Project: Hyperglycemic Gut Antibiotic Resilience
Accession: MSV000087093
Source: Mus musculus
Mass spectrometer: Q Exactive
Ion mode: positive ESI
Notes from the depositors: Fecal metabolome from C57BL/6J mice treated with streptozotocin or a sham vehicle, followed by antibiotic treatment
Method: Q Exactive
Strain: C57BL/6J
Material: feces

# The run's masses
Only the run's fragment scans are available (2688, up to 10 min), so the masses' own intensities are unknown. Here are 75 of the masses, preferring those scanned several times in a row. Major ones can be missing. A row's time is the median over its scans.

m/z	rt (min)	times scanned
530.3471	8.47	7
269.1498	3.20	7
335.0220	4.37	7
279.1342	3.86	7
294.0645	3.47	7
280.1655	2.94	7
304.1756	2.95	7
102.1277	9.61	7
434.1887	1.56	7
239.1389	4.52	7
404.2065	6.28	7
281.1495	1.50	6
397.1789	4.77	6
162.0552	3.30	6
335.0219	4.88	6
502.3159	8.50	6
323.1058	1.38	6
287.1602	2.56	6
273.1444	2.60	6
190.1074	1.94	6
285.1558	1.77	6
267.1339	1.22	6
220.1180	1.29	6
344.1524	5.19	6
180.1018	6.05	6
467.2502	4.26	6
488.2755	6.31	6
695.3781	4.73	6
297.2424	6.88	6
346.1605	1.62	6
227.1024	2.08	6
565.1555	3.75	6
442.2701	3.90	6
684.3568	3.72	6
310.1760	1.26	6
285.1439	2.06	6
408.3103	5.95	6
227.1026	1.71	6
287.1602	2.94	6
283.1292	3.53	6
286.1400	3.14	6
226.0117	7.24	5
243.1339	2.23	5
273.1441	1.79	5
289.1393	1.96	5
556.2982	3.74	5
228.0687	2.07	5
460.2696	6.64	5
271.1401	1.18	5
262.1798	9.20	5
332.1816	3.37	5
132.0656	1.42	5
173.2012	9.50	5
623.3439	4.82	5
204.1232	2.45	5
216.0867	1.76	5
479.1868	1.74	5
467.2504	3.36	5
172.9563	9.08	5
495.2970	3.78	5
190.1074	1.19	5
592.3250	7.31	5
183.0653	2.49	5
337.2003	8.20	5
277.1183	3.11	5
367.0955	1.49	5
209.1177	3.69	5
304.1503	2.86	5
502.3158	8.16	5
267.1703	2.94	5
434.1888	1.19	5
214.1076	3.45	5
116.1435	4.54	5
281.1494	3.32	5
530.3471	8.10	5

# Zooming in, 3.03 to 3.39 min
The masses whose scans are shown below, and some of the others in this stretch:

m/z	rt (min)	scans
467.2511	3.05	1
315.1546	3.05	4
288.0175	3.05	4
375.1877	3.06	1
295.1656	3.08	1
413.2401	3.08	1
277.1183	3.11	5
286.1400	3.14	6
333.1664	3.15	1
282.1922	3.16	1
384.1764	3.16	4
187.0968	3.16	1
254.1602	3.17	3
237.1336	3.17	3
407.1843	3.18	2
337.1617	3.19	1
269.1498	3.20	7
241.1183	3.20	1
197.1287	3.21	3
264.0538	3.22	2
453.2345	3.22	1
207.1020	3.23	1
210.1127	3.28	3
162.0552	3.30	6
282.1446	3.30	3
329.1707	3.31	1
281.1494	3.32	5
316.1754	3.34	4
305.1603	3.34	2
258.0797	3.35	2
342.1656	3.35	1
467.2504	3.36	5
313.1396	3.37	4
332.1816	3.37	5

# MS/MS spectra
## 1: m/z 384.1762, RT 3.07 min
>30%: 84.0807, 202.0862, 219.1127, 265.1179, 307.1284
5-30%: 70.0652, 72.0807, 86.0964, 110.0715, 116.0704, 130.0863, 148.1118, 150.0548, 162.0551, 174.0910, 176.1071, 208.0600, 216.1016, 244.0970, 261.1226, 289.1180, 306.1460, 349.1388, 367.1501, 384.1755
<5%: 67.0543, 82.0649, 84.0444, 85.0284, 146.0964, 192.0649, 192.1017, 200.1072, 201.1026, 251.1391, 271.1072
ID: Tentative composition C17H26N3O7+.
Annotated peaks:
- 70.0652 C4H8N+
- 72.0807 C4H10N+
- 84.0444 C4H6NO+
- 84.0807 C5H10N+
- 86.0964 C5H12N+
- 110.0715 C5H8N3+
- 116.0704 C5H10NO2+
- 130.0863 C6H12NO2+
- 146.0964 C10H12N+
- 148.1118 C10H14N+
- 150.0548 C8H8NO2+
- 162.0551 C9H8NO2+
- 174.0910 C11H12NO+
- 176.1071 C11H14NO+
- 192.0649 C10H10NO3+ (C7H16N2O4 lost)
- 200.1072 C13H14NO+ (C4H12N2O6 lost)
- 201.1026 C12H13N2O+ (C5H13NO6 lost)
- 202.0862 C12H12NO2+ (C5H14N2O5 lost)
- 208.0600 C10H10NO4+ (C7H16N2O3 lost)
- 216.1016 C13H14NO2+ (C4H12N2O5 lost)
- 219.1127 C12H15N2O2+ (C5H11NO5 lost)
- 244.0970 C14H14NO3+
- 251.1391 C13H19N2O3+ (C4H7NO4 lost)
- 261.1226 C14H17N2O3+ (C3H9NO4 lost)
- 265.1179 C13H17N2O4+ (C4H9NO3 lost)
- 271.1072 C15H15N2O3+
- 289.1180 C15H17N2O4+
- 307.1284 C15H19N2O5+ (C2H7NO2 lost)
- 349.1388 C17H21N2O6+ (H2O + NH3 lost)
- 367.1501 C17H23N2O7+ (NH3 lost)
- 384.1755 precursor

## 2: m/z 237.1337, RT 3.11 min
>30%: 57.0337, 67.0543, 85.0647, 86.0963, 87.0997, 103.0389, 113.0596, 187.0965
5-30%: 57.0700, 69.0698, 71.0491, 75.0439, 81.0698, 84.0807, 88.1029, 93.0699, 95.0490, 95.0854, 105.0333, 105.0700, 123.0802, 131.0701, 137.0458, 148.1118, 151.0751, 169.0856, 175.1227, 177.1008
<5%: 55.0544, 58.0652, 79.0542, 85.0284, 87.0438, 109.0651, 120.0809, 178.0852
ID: Fragments with one fitting formula: 137.0458 C5H5N4O+, 131.0701 C6H11O3+, 103.0389 C4H7O3+, 86.0963 C5H12N+, 85.0647 C5H9O+, 84.0807 C5H10N+, 75.0439 C3H7O2+, 71.0491 C4H7O+, 69.0698 C5H9+, 57.0700 C4H9+, 57.0337 C3H5O+.

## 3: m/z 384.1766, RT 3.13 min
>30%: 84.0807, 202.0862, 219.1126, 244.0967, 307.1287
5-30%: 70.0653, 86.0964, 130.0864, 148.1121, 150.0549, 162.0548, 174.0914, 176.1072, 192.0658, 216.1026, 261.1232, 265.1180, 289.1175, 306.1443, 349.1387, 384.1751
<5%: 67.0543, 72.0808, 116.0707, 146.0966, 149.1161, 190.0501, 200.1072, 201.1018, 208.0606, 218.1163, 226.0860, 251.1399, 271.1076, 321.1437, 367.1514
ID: Tentative composition C17H26N3O7+.
Annotated peaks:
- 70.0653 C4H8N+
- 84.0807 C5H10N+
- 86.0964 C5H12N+
- 116.0707 C5H10NO2+
- 130.0864 C6H12NO2+
- 146.0966 C10H12N+
- 148.1121 C10H14N+
- 150.0549 C8H8NO2+
- 162.0548 C9H8NO2+
- 174.0914 C11H12NO+
- 176.1072 C11H14NO+
- 192.0658 C10H10NO3+ (C7H16N2O4 lost)
- 200.1072 C13H14NO+ (C4H12N2O6 lost)
- 201.1018 C12H13N2O+ (C5H13NO6 lost)
- 202.0862 C12H12NO2+ (C5H14N2O5 lost)
- 216.1026 C13H14NO2+ (C4H12N2O5 lost)
- 219.1126 C12H15N2O2+ (C5H11NO5 lost)
- 226.0860 C14H12NO2+
- 244.0967 C14H14NO3+
- 261.1232 C14H17N2O3+ (C3H9NO4 lost)
- 265.1180 C13H17N2O4+ (C4H9NO3 lost)
- 271.1076 C15H15N2O3+
- 289.1175 C15H17N2O4+
- 306.1443 C15H20N3O4+ (C2H6O3 lost)
- 307.1287 C15H19N2O5+ (C2H7NO2 lost)
- 349.1387 C17H21N2O6+ (H2O + NH3 lost)
- 367.1514 C17H23N2O7+ (NH3 lost)
- 384.1751 precursor

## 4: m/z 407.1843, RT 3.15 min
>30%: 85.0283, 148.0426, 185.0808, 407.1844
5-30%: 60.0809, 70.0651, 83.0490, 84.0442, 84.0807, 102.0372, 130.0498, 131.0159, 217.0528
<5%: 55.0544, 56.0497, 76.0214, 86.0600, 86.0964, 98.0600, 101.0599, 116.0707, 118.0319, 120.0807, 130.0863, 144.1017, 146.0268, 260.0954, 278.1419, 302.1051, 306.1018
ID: Ranked ion formulas (unconfirmed): C17H31N2O7S+ 0.56. Assuming C17H31N2O7S+: assigned product ions: 260.0954 C11H18NO4S+, 217.0528 C9H13O4S+, 185.0808 C9H13O4+, 148.0426 C5H10NO2S+, 146.0268 C5H8NO2S+, 144.1017 C7H14NO2+, 131.0159 C5H7O2S+, 130.0863 C6H12NO2+, 130.0498 C5H8NO3+, 118.0319 C4H8NOS+, 102.0372 C4H8NS+, 86.0964 C5H12N+, 86.0600 C4H8NO+, 85.0283 C4H5O2+, 84.0807 C5H10N+, 84.0442 C4H6NO+, 83.0490 C5H7O+, 76.0214 C2H6NS+, 70.0651 C4H8N+, 60.0809 C3H10N+, 55.0544 C4H7+.

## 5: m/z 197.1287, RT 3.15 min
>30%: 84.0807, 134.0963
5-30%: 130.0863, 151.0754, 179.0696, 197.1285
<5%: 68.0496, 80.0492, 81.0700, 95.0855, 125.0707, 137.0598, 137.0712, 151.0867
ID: [M+H]+ of C10H16N2O2; best candidate, uncertain: alpha-Amino-1H-pyrrole-1-hexanoic acid, NC(CCCCn1cccc1)C(=O)O. Likely class: Carboxylic acids and derivatives.
Possible structures for C10H16N2O2 [M+H]+ (probability):
- alpha-Amino-1H-pyrrole-1-hexanoic acid, NC(CCCCn1cccc1)C(=O)O, p=0.61
- Amyclenomycin, NC1C=CC(CCC(N)C(=O)O)C=C1, p=0.03
- something else, p=0.36
Annotated peaks:
- 84.0807 C5H10N+ (C5H7NO2 lost)
- 130.0863 C6H12NO2+ (C4H5N lost)
- 134.0963 C9H12N+ (CH5NO2 lost)
- 137.0598 C8H9O2+ (C2H8N2 lost)
- 151.0754 C9H11O2+ (CH6N2 lost)
- 197.1285 precursor

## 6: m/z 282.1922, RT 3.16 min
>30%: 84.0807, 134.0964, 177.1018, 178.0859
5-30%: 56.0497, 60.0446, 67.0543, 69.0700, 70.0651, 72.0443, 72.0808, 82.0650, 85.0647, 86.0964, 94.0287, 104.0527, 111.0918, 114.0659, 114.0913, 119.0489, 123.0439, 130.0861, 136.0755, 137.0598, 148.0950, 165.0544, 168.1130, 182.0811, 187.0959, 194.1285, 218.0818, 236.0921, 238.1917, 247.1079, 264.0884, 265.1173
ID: Fragments with one fitting formula: 168.1130 C8H14N3O+, 134.0964 C9H12N+, 114.0659 C4H8N3O+, 111.0918 C6H11N2+, 86.0964 C5H12N+, 84.0807 C5H10N+, 82.0650 C5H8N+, 72.0808 C4H10N+, 72.0443 C3H6NO+, 70.0651 C4H8N+, 69.0700 C5H9+, 67.0543 C5H7+, 60.0446 C2H6NO+, 56.0497 C3H6N+. Ranked ion formulas (unconfirmed): C13H24N5O2+ 0.22.

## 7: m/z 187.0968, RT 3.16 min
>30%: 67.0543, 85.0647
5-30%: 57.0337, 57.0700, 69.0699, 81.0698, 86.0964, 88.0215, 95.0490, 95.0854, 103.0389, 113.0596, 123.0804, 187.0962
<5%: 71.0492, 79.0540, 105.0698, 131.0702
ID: Precursor ion composition C9H15O4+; no structure assigned.
Annotated peaks:
- 57.0337 C3H5O+ (C6H10O3 lost)
- 57.0700 C4H9+ (C5H6O4 lost)
- 67.0543 C5H7+ (C4H8O4 lost)
- 69.0699 C5H9+ (C4H6O4 lost)
- 81.0698 C6H9+ (C3H6O4 lost)
- 85.0647 C5H9O+ (C4H6O3 lost)
- 95.0490 C6H7O+ (C3H8O3 lost)
- 95.0854 C7H11+ (C2H4O4 lost)
- 103.0389 C4H7O3+ (C5H8O lost)
- 113.0596 C6H9O2+ (C3H6O2 lost)
- 123.0804 C8H11O+ (CH2O2 + H2O lost)
- 187.0962 precursor

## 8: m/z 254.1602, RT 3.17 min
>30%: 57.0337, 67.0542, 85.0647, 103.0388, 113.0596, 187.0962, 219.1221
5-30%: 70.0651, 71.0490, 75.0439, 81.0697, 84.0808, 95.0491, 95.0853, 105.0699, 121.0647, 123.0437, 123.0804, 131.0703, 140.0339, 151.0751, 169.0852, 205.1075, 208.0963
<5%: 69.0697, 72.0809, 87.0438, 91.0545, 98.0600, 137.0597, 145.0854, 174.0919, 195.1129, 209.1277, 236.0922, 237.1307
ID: Likely formula C10H20O6 ([M+NH4]+, ion C10H24NO6+).
Annotated peaks:
- 57.0337 C3H5O+
- 67.0542 C5H7+
- 71.0490 C4H7O+
- 75.0439 C3H7O2+ (C7H17NO4 lost)
- 81.0697 C6H9+
- 85.0647 C5H9O+
- 95.0491 C6H7O+
- 95.0853 C7H11+
- 103.0388 C4H7O3+
- 105.0699 C8H9+
- 113.0596 C6H9O2+
- 121.0647 C8H9O+
- 123.0437 C7H7O2+
- 123.0804 C8H11O+
- 131.0703 C6H11O3+
- 145.0854 C7H13O3+
- 151.0751 C9H11O2+
- 169.0852 C9H13O3+
- 187.0962 C9H15O4+
- 205.1075 C9H17O5+
- 219.1221 C10H19O5+ (H2O + NH3 lost)

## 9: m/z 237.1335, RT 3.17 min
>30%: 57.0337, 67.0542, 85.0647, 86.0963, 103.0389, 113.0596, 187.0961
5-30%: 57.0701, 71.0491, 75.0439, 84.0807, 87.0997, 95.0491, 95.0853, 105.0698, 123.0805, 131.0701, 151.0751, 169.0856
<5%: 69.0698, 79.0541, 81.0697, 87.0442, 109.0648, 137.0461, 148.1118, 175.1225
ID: Appears at about the same time as scan 8, and together they fit one molecule, C10H20O6, as [M+NH4]+ there and [M+H]+ here. Without that clue: Fragments with one fitting formula: 131.0701 C6H11O3+, 103.0389 C4H7O3+, 86.0963 C5H12N+, 85.0647 C5H9O+, 84.0807 C5H10N+, 75.0439 C3H7O2+, 71.0491 C4H7O+, 57.0701 C4H9+, 57.0337 C3H5O+.

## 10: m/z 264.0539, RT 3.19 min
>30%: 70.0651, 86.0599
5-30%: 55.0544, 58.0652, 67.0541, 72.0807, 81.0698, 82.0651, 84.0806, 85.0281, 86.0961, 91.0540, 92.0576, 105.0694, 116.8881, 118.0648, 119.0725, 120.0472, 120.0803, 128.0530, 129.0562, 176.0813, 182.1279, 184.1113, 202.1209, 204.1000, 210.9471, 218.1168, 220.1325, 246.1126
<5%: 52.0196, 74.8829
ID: Ranked ion formulas (unconfirmed): C9H14NO6S+ 0.57. The first would be C9H13NO6S as [M+H]+. Assuming C9H14NO6S+: fragment formulas: 128.0530 C6H10NS+, 120.0803 C8H10N+, 120.0472 C4H10NOS+, 118.0648 C8H8N+, 105.0694 C8H9+, 91.0540 C7H7+, 86.0961 C5H12N+, 86.0599 C4H8NO+, 85.0281 C4H5O2+, 84.0806 C5H10N+, 82.0651 C5H8N+, 81.0698 C6H9+, 72.0807 C4H10N+, 70.0651 C4H8N+, 67.0541 C5H7+, 58.0652 C3H8N+, 55.0544 C4H7+.

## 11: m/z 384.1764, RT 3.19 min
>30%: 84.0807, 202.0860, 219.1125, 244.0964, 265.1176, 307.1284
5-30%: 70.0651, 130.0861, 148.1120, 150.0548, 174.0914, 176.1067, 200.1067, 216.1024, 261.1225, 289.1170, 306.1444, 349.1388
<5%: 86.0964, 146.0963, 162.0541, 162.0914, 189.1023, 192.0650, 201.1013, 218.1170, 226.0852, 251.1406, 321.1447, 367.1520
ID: Tentative composition C17H26N3O7+.
Annotated peaks:
- 70.0651 C4H8N+
- 84.0807 C5H10N+
- 130.0861 C6H12NO2+
- 148.1120 C10H14N+
- 150.0548 C8H8NO2+
- 162.0541 C9H8NO2+
- 174.0914 C11H12NO+
- 176.1067 C11H14NO+
- 192.0650 C10H10NO3+ (C7H16N2O4 lost)
- 200.1067 C13H14NO+ (C4H12N2O6 lost)
- 201.1013 C12H13N2O+ (C5H13NO6 lost)
- 202.0860 C12H12NO2+ (C5H14N2O5 lost)
- 216.1024 C13H14NO2+ (C4H12N2O5 lost)
- 219.1125 C12H15N2O2+ (C5H11NO5 lost)
- 244.0964 C14H14NO3+
- 261.1225 C14H17N2O3+ (C3H9NO4 lost)
- 265.1176 C13H17N2O4+ (C4H9NO3 lost)
- 289.1170 C15H17N2O4+
- 306.1444 C15H20N3O4+ (C2H6O3 lost)
- 307.1284 C15H19N2O5+ (C2H7NO2 lost)
- 349.1388 C17H21N2O6+ (H2O + NH3 lost)

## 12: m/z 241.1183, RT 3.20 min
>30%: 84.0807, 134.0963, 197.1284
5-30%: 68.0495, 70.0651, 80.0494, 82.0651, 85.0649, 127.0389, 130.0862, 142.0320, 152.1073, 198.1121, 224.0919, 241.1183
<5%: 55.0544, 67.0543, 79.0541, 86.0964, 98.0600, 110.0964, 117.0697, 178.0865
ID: Likely formula C11H16N2O4 ([M+H]+, ion C11H17N2O4+). Likely class: Carboxylic acids and derivatives.
Annotated peaks:
- 67.0543 C5H7+ (C6H10N2O4 lost)
- 68.0495 C4H6N+ (C7H11NO4 lost)
- 70.0651 C4H8N+ (C7H9NO4 lost)
- 80.0494 C5H6N+ (C6H11NO4 lost)
- 82.0651 C5H8N+ (C6H9NO4 lost)
- 84.0807 C5H10N+ (C6H7NO4 lost)
- 85.0649 C5H9O+ (C6H8N2O3 lost)
- 86.0964 C5H12N+ (C6H5NO4 lost)
- 110.0964 C7H12N+ (C4H5NO4 lost)
- 127.0389 C6H7O3+ (C5H10N2O lost)
- 130.0862 C6H12NO2+ (C5H5NO2 lost)
- 134.0963 C9H12N+ (C2H5NO4 lost)
- 152.1073 C9H14NO+ (C2H3NO3 lost)
- 197.1284 C10H17N2O2+ (CO2 lost)
- 198.1121 C10H16NO3+ (HNCO lost)
- 224.0919 C11H14NO4+ (NH3 lost)
- 241.1183 precursor

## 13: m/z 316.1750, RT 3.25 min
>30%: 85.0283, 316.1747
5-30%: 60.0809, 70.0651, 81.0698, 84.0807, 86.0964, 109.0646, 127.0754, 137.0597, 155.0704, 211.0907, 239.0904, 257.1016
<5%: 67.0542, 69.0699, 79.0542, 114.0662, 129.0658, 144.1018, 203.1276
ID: Fragments are those of a acylcarnitine. Mass fits CAR 8:2;O2, C15H25NO6, as [M+H]+.
Annotated peaks:
- 60.0809 C3H10N+
- 70.0651 C4H8N+
- 81.0698 C6H9+
- 84.0807 C5H10N+
- 85.0283 C4H5O2+
- 86.0964 C5H12N+
- 109.0646 C7H9O+
- 127.0754 C7H11O2+ (C8H15NO4 lost)
- 137.0597 C8H9O2+ (C7H17NO4 lost)
- 155.0704 C8H11O3+ (C7H15NO3 lost)
- 239.0904 C12H15O5+
- 257.1016 C12H17O6+ (C3H9N lost)
- 316.1747 precursor

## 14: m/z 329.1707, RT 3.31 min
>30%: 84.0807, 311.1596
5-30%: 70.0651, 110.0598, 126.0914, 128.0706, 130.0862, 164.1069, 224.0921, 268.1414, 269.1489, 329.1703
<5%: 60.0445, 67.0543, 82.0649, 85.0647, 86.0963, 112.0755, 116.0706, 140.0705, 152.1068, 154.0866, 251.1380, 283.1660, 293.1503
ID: Ion formula C15H25N2O6+; adduct and structure open. Likely class: Carboxylic acids and derivatives.
Annotated peaks:
- 70.0651 C4H8N+
- 82.0649 C5H8N+
- 84.0807 C5H10N+
- 85.0647 C5H9O+
- 86.0963 C5H12N+
- 110.0598 C6H8NO+
- 112.0755 C6H10NO+
- 116.0706 C5H10NO2+
- 126.0914 C7H12NO+
- 128.0706 C6H10NO2+
- 130.0862 C6H12NO2+ (C9H13NO4 lost)
- 140.0705 C7H10NO2+ (C8H15NO4 lost)
- 152.1068 C9H14NO+ (C6H11NO5 lost)
- 154.0866 C8H12NO2+ (C7H13NO4 lost)
- 164.1069 C10H14NO+ (C5H11NO5 lost)
- 224.0921 C11H14NO4+ (C4H11NO2 lost)
- 268.1414 C13H20N2O4+•
- 269.1489 C13H21N2O4+ (C2H4O2 lost)
- 293.1503 C15H21N2O4+ (2 H2O lost)
- 311.1596 C15H23N2O5+ (H2O lost)
- 329.1703 precursor

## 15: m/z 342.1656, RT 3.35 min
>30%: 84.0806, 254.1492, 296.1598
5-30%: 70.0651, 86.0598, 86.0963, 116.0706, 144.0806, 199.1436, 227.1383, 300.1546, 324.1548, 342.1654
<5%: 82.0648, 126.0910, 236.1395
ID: Likely formula C15H23N3O6 ([M+H]+, ion C15H24N3O6+).
Annotated peaks:
- 70.0651 C4H8N+
- 84.0806 C5H10N+
- 86.0598 C4H8NO+
- 86.0963 C5H12N+
- 116.0706 C5H10NO2+
- 126.0910 C7H12NO+
- 144.0806 C10H10N+ (C5H14N2O6 lost)
- 199.1436 C10H19N2O2+ (C5H5NO4 lost)
- 227.1383 C11H19N2O3+ (C4H5NO3 lost)
- 254.1492 C12H20N3O3+ (C3H4O3 lost)
- 296.1598 C14H22N3O4+ (CH2O2 lost)
- 300.1546 C13H22N3O5+ (C2H2O lost)
- 324.1548 C15H22N3O5+ (H2O lost)
- 342.1654 precursor

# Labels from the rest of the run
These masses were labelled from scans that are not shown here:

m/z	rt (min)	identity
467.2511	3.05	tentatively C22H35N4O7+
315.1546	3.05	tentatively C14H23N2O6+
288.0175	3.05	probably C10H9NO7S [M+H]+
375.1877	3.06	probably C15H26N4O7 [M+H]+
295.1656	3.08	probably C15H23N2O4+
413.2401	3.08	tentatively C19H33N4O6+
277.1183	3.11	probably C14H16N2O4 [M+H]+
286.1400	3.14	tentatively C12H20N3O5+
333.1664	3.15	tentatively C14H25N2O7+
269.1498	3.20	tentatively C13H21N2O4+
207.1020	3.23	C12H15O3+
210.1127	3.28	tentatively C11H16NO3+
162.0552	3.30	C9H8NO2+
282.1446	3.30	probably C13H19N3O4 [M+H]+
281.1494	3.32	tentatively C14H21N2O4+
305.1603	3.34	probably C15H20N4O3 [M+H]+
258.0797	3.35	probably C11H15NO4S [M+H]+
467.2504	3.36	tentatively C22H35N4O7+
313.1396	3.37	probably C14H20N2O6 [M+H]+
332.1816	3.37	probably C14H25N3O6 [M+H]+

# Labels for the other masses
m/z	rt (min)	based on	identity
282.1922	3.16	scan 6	not assigned
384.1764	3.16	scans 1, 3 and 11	tentatively C17H26N3O7+
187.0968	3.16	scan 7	C9H15O4+
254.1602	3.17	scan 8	probably C10H20O6 [M+NH4]+
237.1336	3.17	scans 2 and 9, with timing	probably [M+H]+ of the molecule that gives 254.1602 (C10H20O6)
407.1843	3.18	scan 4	not assigned
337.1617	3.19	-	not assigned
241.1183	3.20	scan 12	probably C11H16N2O4 [M+H]+
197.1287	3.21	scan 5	tentatively alpha-Amino-1H-pyrrole-1-hexanoic acid, C10H16N2O2 [M+H]+
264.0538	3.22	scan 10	not assigned
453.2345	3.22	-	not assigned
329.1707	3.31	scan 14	C15H25N2O6+
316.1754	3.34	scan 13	CAR 8:2;O2, C15H25NO6 [M+H]+
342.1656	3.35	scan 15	probably C15H23N3O6 [M+H]+

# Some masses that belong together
- At 3.17 min, 2 masses probably come from one molecule, C10H20O6: 254.1602 [M+NH4]+ and 237.1336 [M+H]+.